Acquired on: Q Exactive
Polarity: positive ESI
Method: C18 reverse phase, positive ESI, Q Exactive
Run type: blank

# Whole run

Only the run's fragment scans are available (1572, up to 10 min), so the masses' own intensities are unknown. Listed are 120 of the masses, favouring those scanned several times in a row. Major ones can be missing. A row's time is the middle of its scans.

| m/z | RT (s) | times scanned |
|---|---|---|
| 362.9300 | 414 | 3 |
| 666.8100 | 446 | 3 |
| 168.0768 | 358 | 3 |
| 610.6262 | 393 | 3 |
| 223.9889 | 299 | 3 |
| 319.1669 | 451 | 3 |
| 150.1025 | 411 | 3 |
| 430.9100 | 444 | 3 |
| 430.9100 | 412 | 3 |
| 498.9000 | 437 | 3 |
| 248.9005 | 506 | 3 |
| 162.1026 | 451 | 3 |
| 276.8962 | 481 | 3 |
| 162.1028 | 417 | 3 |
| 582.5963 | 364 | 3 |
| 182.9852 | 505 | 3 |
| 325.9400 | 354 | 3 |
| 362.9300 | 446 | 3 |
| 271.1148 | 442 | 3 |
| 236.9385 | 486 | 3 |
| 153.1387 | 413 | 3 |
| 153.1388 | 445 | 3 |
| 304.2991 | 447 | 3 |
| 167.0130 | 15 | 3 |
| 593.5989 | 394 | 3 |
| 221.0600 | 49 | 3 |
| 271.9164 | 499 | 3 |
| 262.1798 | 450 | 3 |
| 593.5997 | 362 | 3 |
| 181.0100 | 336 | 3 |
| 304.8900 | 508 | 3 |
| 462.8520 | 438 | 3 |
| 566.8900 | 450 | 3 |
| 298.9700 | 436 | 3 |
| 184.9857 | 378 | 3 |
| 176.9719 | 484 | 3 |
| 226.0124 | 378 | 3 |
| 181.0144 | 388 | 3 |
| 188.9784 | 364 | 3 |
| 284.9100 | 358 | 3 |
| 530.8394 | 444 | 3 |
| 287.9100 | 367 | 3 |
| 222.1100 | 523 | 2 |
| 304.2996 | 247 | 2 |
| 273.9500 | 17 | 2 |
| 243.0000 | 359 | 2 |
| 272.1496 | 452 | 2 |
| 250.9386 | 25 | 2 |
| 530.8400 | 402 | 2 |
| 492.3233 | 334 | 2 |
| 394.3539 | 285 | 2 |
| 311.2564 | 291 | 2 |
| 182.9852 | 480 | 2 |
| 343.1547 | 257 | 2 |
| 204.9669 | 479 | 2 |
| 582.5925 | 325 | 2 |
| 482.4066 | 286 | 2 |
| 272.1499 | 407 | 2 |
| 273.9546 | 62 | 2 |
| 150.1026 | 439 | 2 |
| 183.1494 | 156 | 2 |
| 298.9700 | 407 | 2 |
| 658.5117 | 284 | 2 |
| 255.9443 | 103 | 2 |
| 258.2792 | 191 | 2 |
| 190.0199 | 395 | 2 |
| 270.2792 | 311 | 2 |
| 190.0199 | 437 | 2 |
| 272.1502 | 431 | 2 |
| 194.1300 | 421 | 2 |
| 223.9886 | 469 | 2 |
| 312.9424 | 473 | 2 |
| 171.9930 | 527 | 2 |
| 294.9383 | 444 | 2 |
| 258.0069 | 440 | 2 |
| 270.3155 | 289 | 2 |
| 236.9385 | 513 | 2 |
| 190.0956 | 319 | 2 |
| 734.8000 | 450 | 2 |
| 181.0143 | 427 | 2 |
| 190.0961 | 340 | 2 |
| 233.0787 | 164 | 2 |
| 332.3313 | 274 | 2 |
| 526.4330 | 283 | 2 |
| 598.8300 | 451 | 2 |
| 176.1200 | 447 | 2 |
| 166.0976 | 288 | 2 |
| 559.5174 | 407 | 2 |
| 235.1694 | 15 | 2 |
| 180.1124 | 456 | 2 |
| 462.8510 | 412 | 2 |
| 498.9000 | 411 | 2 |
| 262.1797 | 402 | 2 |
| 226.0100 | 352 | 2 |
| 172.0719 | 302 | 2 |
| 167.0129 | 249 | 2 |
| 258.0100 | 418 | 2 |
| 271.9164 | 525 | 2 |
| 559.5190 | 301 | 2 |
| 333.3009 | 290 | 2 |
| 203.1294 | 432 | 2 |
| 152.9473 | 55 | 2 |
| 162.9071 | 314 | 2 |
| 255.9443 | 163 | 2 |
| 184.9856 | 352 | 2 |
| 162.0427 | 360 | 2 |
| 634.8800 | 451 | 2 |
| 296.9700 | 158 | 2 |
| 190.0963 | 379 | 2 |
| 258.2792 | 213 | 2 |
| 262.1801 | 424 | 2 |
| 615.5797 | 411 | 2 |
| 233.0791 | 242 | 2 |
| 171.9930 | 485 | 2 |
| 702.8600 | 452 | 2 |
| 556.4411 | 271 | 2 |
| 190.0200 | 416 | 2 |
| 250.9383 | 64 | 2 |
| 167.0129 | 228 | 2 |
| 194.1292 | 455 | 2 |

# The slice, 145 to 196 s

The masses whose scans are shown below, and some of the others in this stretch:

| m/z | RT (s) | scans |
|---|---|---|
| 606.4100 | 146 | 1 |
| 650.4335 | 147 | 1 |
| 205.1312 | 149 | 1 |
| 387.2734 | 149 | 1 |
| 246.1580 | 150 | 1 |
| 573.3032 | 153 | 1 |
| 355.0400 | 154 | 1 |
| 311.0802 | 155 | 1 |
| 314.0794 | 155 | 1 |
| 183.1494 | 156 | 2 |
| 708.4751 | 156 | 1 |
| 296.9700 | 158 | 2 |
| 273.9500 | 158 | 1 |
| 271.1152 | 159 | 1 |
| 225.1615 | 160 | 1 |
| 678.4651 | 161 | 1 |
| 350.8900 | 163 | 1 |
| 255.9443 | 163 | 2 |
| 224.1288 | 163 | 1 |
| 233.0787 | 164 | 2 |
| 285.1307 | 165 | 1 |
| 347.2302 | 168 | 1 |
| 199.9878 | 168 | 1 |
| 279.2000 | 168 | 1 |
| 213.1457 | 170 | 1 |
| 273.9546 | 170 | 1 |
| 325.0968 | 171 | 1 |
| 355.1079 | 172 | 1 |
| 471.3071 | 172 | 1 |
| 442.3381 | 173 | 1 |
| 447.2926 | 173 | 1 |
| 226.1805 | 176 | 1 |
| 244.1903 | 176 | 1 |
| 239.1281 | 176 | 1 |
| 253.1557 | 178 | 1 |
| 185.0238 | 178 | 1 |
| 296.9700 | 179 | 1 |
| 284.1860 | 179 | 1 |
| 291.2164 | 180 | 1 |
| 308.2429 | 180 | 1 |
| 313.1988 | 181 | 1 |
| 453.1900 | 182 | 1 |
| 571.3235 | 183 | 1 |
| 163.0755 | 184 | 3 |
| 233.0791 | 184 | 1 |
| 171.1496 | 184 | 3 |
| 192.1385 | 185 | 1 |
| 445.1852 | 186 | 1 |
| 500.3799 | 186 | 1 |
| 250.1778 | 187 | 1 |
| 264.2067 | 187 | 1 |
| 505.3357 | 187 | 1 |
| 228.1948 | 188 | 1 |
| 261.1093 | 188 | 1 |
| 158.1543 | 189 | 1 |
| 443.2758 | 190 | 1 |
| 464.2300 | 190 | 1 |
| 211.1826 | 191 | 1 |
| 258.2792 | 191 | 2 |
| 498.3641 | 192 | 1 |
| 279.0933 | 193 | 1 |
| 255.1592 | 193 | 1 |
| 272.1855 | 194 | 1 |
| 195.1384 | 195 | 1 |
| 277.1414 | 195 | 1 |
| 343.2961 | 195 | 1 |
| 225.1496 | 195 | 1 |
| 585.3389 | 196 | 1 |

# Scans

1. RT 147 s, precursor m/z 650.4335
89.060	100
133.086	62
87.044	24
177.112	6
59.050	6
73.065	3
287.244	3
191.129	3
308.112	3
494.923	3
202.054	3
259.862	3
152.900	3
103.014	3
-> Ion C29H64NO14+, likely [M+NH4]+ of C29H60O14; structure open.
Peak assignments:
m/z 59.050 C3H7O+
m/z 87.044 C4H7O2+
m/z 89.060 C4H9O2+
m/z 133.086 C6H13O3+
m/z 177.112 C8H17O4+

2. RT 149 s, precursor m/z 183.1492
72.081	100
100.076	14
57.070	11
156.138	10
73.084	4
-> Ion formula C10H19N2O+; adduct and structure open.
Peak assignments:
m/z 57.070 C4H9+
m/z 72.081 C4H10N+
m/z 100.076 C5H10NO+ (loss of C5H9N)
m/z 156.138 C9H18NO+ (loss of HCN)

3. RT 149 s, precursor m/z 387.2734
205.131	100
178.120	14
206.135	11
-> Ion formula C20H36N4NaO2+; adduct and structure open.
Peak assignments:
m/z 178.120 C9H17NNaO+
m/z 205.131 C10H18N2NaO+

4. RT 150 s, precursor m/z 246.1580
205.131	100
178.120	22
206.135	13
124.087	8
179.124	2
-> Ion formula C12H21N3NaO+; adduct and structure open. This ion alone may not settle the call.
Peak assignments:
m/z 124.087 C6H10N3+
m/z 178.120 C9H17NNaO+ (loss of C3H4N2)
m/z 205.131 C10H18N2NaO+ (loss of C2H3N)

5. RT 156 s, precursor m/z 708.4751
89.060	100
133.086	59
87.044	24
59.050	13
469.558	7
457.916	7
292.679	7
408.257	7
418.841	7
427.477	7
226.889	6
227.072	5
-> Ion C32H70NO15+, likely [M+NH4]+ of C32H66O15; structure open.
Peak assignments:
m/z 59.050 C3H7O+
m/z 87.044 C4H7O2+
m/z 89.060 C4H9O2+
m/z 133.086 C6H13O3+
m/z 227.072 C14H11O3+

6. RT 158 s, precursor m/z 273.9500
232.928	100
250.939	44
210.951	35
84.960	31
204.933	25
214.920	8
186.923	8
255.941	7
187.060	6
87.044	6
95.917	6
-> Reads as inorganic or metal-containing ion.

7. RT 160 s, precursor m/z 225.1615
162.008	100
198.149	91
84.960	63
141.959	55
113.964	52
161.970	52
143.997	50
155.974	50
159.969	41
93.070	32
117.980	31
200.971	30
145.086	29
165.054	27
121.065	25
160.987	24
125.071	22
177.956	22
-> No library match. Formula: undetermined. By mass alone: 93.070 C7H9+.

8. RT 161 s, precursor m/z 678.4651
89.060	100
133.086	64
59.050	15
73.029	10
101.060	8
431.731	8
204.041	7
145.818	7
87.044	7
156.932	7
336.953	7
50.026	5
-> Ion C31H68NO14+, likely [M+NH4]+ of C31H64O14; structure open.
Peak assignments:
m/z 59.050 C3H7O+
m/z 73.029 C3H5O2+
m/z 87.044 C4H7O2+
m/z 89.060 C4H9O2+
m/z 101.060 C5H9O2+
m/z 133.086 C6H13O3+

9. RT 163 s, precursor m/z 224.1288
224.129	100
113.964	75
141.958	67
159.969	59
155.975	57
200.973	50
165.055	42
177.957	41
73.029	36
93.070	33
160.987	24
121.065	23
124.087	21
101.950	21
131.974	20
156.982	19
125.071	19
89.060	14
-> Ion formula C12H18NO3+; adduct and structure open. This scan alone may not settle the call. Some main peaks are unassigned, so the spectrum may be mixed.

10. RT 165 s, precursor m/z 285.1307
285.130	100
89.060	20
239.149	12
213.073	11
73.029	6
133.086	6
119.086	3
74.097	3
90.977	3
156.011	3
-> Ion C12H22NaO6+, likely [M+Na]+ of C12H22O6; structure open. This scan alone may not settle the call.
Chance of each structure for C12H22O6 [M+Na]+:
Etoglucid, C(COCCOCC1CO1)OCCOCC1CO1: 0.15
other: 0.85
Peak assignments:
m/z 73.029 C3H5O2+
m/z 89.060 C4H9O2+
m/z 119.086 C9H11+
m/z 133.086 C6H13O3+
m/z 213.073 C8H14NaO5+ (loss of C4H8O)
m/z 285.130 precursor

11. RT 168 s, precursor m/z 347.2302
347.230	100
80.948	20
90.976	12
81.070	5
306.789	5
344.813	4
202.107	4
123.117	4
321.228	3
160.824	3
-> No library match. Formula: undetermined. By mass alone: 123.117 C9H15+, 81.070 C6H9+.

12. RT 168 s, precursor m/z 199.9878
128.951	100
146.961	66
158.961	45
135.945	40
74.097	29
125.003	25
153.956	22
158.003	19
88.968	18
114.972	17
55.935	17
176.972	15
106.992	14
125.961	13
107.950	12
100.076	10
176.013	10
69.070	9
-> Reads as inorganic or metal-containing ion.

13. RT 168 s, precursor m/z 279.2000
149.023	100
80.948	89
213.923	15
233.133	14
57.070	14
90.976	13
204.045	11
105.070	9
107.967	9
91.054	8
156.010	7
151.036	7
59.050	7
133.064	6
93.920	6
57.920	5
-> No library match. Formula: undetermined. By mass alone: 59.050 C3H7O+, 57.070 C4H9+.

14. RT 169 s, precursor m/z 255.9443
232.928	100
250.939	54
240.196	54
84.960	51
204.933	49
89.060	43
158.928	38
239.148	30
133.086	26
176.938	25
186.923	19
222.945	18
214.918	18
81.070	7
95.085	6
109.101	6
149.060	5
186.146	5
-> Reads as inorganic or metal-containing ion.

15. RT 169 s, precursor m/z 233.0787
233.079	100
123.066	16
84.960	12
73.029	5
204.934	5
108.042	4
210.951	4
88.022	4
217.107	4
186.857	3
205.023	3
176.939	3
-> Reads as inorganic or metal-containing ion. This scan alone may not settle the call.

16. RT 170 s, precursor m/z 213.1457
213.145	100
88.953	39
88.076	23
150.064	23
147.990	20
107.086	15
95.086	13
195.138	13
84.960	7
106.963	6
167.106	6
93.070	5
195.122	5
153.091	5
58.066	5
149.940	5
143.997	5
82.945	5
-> Best ion formula, uncertain: C10H22NaO3+. This ion alone may not settle the call.

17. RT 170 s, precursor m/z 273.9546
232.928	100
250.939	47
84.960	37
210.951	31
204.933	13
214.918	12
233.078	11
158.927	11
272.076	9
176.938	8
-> Reads as inorganic or metal-containing ion.

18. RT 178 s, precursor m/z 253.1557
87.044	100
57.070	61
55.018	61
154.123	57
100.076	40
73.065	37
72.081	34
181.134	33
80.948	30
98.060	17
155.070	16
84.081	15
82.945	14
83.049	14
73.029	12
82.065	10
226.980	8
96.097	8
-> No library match. Candidate ion formulas, none certain: C13H21N2O3+, score 0.15. By mass alone: 154.123 C9H16NO+, 87.044 C4H7O2+, 84.081 C5H10N+, 82.065 C5H8N+, 73.065 C4H9O+, 73.029 C3H5O2+, 72.081 C4H10N+, 57.070 C4H9+, 55.018 C3H3O+.

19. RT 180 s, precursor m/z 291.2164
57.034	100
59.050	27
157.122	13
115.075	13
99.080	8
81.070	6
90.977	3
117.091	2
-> Tentatively C=CCOCC(C)OCC(C)OCC(C)OCC(C)O or a related isomer (C15H30O5, [M+H]+).
Chance of each structure for C15H30O5 [M+H]+:
C=CCOCC(C)OCC(C)OCC(C)OCC(C)O: 0.40
2-[2-[2-(2-prop-2-enoxypropoxy)propoxy]propoxy]propan-1-ol, C=CCOC(C)COC(C)COC(C)COC(C)CO: 0.18
other: 0.42
Peak assignments:
m/z 57.034 C3H5O+
m/z 59.050 C3H7O+
m/z 81.070 C6H9+
m/z 99.080 C6H11O+
m/z 115.075 C6H11O2+
m/z 157.122 C9H17O2+

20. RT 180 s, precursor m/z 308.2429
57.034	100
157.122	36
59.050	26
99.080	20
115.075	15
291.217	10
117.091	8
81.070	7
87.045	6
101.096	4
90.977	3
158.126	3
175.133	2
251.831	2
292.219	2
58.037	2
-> Elutes with scan 19, and together they fit one molecule, C15H30O5, as [M+H]+ there and [M+NH4]+ here. The ion is then C15H34NO5+.
Chance of each structure for C15H30O5 [M+NH4]+:
C=CCOCC(C)OCC(C)OCC(C)OCC(C)O: 0.44
2-[2-[2-(2-prop-2-enoxypropoxy)propoxy]propoxy]propan-1-ol, C=CCOC(C)COC(C)COC(C)COC(C)CO: 0.09
CC1COC(C)COC(C)COC(C)COC(C)CO1 (in silico): 0.03
other: 0.44
Peak assignments:
m/z 57.034 C3H5O+
m/z 59.050 C3H7O+
m/z 81.070 C6H9+
m/z 87.045 C4H7O2+
m/z 99.080 C6H11O+
m/z 115.075 C6H11O2+
m/z 117.091 C6H13O2+
m/z 157.122 C9H17O2+
m/z 291.217 C15H31O5+ (loss of NH3)

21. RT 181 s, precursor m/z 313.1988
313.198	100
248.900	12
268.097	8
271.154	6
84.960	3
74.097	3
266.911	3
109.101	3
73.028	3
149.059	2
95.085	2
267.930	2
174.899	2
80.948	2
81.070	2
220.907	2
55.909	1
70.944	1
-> Comes out with scan 19, and together they fit one molecule, C15H30O5, as [M+H]+ there and [M+Na]+ here. The ion is then C15H30NaO5+.

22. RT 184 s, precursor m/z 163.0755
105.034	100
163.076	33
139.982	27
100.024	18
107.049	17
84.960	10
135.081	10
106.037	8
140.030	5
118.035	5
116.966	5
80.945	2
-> Ion formula C10H11O2+; adduct and structure open. This scan alone may not settle the call.
Chance of each structure for C10H10O2 [M+H]+:
Allyl benzoate, C=CCOC(=O)c1ccccc1: 0.43
Benzoylacetone, CC(=O)CC(=O)c1ccccc1: 0.16
other: 0.41
Peak assignments:
m/z 105.034 C7H5O+ (loss of C3H6O)
m/z 107.049 C7H7O+ (loss of C3H4O)
m/z 135.081 C9H11O+ (loss of CO)
m/z 163.076 precursor

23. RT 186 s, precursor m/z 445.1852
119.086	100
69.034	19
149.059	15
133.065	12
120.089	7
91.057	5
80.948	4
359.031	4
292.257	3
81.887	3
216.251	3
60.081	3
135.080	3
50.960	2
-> Ion C24H29O8+, likely [M+H]+ of C24H28O8; structure open.
Peak assignments:
m/z 69.034 C4H5O+
m/z 119.086 C9H11+
m/z 133.065 C9H9O+
m/z 149.059 C9H9O2+

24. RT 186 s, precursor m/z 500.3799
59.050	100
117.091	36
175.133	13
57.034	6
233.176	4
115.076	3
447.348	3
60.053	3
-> [M+NH4]+ of C24H50O9, probably PPG (8), CC(O)COC(C)COC(C)COC(C)COC(C)COC(C)COC(C)COC(C)CO. Class: Organooxygen compounds.
Chance of each structure for C24H50O9 [M+NH4]+:
PPG (8), CC(O)COC(C)COC(C)COC(C)COC(C)COC(C)COC(C)COC(C)CO: 0.72
CC(O)COC(C)COC(C)COC(C)COCC(C)OCC(C)OCC(C)OCC(C)O: 0.06
other: 0.22
Peak assignments:
m/z 57.034 C3H5O+
m/z 59.050 C3H7O+
m/z 117.091 C6H13O2+
m/z 175.133 C9H19O3+
m/z 233.176 C12H25O4+

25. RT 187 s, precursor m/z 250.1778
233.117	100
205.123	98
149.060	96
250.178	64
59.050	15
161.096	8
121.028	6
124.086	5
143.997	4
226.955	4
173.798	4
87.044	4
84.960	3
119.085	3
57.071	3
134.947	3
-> Ion formula C13H25NNaO2+; adduct and structure open. This ion alone may not settle the call. Some main peaks are unassigned, so the spectrum may be mixed.

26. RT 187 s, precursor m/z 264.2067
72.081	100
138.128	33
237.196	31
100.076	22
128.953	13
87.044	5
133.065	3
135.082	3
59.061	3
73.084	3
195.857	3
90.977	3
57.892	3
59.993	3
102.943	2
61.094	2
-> Ion formula C15H26N3O+; adduct and structure open.
Peak assignments:
m/z 72.081 C4H10N+
m/z 100.076 C5H10NO+
m/z 138.128 C9H16N+
m/z 237.196 C14H25N2O+ (loss of HCN)

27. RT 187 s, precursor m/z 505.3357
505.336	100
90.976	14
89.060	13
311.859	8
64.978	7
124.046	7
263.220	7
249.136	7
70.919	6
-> Elutes with scan 24, and the two masses fit one molecule, C24H50O9, as [M+NH4]+ there and [M+Na]+ here. So this ion is probably C24H50NaO9+.

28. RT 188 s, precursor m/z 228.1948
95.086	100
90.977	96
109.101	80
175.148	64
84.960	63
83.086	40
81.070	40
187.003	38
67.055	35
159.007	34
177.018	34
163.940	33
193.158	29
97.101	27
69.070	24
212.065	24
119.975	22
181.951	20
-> Best ion formula, uncertain: C13H26NO2+.
Peak assignments:
m/z 67.055 C5H7+
m/z 69.070 C5H9+
m/z 81.070 C6H9+
m/z 83.086 C6H11+
m/z 95.086 C7H11+
m/z 97.101 C7H13+
m/z 109.101 C8H13+
m/z 175.148 C13H19+ (loss of 2 H2O + NH3)
m/z 193.158 C13H21O+ (loss of H2O + NH3)

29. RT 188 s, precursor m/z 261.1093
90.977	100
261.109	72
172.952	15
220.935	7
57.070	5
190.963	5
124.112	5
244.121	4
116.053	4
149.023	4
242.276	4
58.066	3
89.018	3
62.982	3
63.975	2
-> Reads as inorganic or metal-containing ion.

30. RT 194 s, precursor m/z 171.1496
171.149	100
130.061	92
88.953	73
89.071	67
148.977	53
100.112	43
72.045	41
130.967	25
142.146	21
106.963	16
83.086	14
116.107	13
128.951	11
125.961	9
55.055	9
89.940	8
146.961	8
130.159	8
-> Ion C9H19N2O+, likely [M+H]+ of C9H18N2O; structure open.

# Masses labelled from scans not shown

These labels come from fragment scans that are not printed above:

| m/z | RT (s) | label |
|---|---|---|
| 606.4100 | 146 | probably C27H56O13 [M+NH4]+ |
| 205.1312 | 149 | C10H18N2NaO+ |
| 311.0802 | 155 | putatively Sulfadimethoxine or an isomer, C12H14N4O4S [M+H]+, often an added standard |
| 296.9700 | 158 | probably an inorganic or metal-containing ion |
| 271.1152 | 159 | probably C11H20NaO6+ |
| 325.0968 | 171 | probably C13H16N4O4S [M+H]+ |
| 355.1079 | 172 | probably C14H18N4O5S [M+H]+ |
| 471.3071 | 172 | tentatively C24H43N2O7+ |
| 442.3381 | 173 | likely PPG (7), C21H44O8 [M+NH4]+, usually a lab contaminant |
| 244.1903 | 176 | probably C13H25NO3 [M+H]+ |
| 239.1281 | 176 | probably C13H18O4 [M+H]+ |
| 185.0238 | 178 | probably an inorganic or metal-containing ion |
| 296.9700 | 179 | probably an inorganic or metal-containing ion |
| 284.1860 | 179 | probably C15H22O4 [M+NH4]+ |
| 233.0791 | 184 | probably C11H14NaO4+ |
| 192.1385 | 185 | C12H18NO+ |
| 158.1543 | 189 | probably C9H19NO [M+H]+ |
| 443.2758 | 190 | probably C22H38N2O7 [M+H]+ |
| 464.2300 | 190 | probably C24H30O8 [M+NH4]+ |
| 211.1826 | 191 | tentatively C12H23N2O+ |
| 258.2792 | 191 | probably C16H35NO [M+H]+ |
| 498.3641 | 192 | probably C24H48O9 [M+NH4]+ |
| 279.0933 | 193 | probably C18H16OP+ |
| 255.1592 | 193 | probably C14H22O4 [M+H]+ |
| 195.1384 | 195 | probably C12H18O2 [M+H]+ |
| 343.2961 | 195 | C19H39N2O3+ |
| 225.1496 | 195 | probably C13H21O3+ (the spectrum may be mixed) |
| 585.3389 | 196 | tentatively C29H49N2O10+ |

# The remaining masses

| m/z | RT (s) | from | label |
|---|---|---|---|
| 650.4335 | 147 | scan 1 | probably C29H60O14 [M+NH4]+ |
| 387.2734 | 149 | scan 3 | C20H36N4NaO2+ |
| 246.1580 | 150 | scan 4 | probably C12H21N3NaO+ |
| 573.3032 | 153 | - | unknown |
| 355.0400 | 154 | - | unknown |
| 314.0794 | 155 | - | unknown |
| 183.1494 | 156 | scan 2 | C10H19N2O+ |
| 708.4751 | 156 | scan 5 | probably C32H66O15 [M+NH4]+ |
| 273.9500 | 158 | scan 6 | probably an inorganic or metal-containing ion |
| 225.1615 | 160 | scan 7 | unknown |
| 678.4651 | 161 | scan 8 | probably C31H64O14 [M+NH4]+ |
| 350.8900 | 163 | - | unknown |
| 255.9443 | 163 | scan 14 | probably an inorganic or metal-containing ion |
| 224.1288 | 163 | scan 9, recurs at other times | probably C12H18NO3+ (the spectrum may be mixed) (perhaps background, or a peak's tail) |
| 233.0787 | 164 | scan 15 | probably an inorganic or metal-containing ion |
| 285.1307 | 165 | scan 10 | probably C12H22O6 [M+Na]+ |
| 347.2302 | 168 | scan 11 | unknown |
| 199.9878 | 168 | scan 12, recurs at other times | probably an inorganic or metal-containing ion (perhaps background, or a peak's tail) |
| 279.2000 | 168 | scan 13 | unknown |
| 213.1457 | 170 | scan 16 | tentatively C10H22NaO3+ |
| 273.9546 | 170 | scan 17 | probably an inorganic or metal-containing ion |
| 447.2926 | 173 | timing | probably [M+Na]+ of the molecule that gives 442.3381 (likely PPG (7)), usually a lab contaminant |
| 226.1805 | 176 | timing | probably [M+H-H2O]+ of the molecule that gives 244.1903 (C13H25NO3) |
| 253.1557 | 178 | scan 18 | unknown |
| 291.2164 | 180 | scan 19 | tentatively C=CCOCC(C)OCC(C)OCC(C)OCC(C)O or an isomer, C15H30O5 [M+H]+, usually a lab contaminant |
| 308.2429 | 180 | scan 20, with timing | probably [M+NH4]+ of the molecule that gives 291.2164 (tentatively C=CCOCC(C)OCC(C)OCC(C)OCC(C)O or an isomer), usually a lab contaminant |
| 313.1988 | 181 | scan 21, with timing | probably [M+Na]+ of the molecule that gives 291.2164 (tentatively C=CCOCC(C)OCC(C)OCC(C)OCC(C)O or an isomer), usually a lab contaminant |
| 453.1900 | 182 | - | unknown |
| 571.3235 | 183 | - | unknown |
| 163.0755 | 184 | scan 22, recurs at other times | probably C10H11O2+ (perhaps background, or a peak's tail) |
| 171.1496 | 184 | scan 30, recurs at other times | probably C9H18N2O [M+H]+ (perhaps background, or a peak's tail) |
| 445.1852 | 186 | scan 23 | probably C24H28O8 [M+H]+ |
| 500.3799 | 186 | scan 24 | likely PPG (8), C24H50O9 [M+NH4]+, usually a lab contaminant |
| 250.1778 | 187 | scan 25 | probably C13H25NNaO2+ (the spectrum may be mixed) |
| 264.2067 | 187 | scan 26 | C15H26N3O+ |
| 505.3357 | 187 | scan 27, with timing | probably [M+Na]+ of the molecule that gives 500.3799 (likely PPG (8)), usually a lab contaminant |
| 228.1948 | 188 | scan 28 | tentatively C13H26NO2+ |
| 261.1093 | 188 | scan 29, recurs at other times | probably an inorganic or metal-containing ion (perhaps background, or a peak's tail) |
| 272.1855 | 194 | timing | probably [M+NH4]+ of the molecule that gives 255.1592 (C14H22O4) |
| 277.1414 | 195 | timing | probably [M+Na]+ of the molecule that gives 255.1592 (C14H22O4) |

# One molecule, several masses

- At 173 s, 2 masses probably come from one molecule, likely PPG (7) (C21H44O8), usually a lab contaminant: 442.3381 [M+NH4]+ and 447.2926 [M+Na]+.
- At 176 s, 2 masses probably come from one molecule, C13H25NO3: 244.1903 [M+H]+ and 226.1805 [M+H-H2O]+.
- At 180 s, 3 masses probably come from one molecule, tentatively C=CCOCC(C)OCC(C)OCC(C)OCC(C)O or an isomer (C15H30O5), usually a lab contaminant: 291.2164 [M+H]+, 313.1988 [M+Na]+ and 308.2429 [M+NH4]+.
- At 186 s, 2 masses probably come from one molecule, likely PPG (8) (C24H50O9), usually a lab contaminant: 500.3799 [M+NH4]+ and 505.3357 [M+Na]+.
- At 193 s, 3 masses probably come from one molecule, C14H22O4: 255.1592 [M+H]+, 277.1414 [M+Na]+ and 272.1855 [M+NH4]+.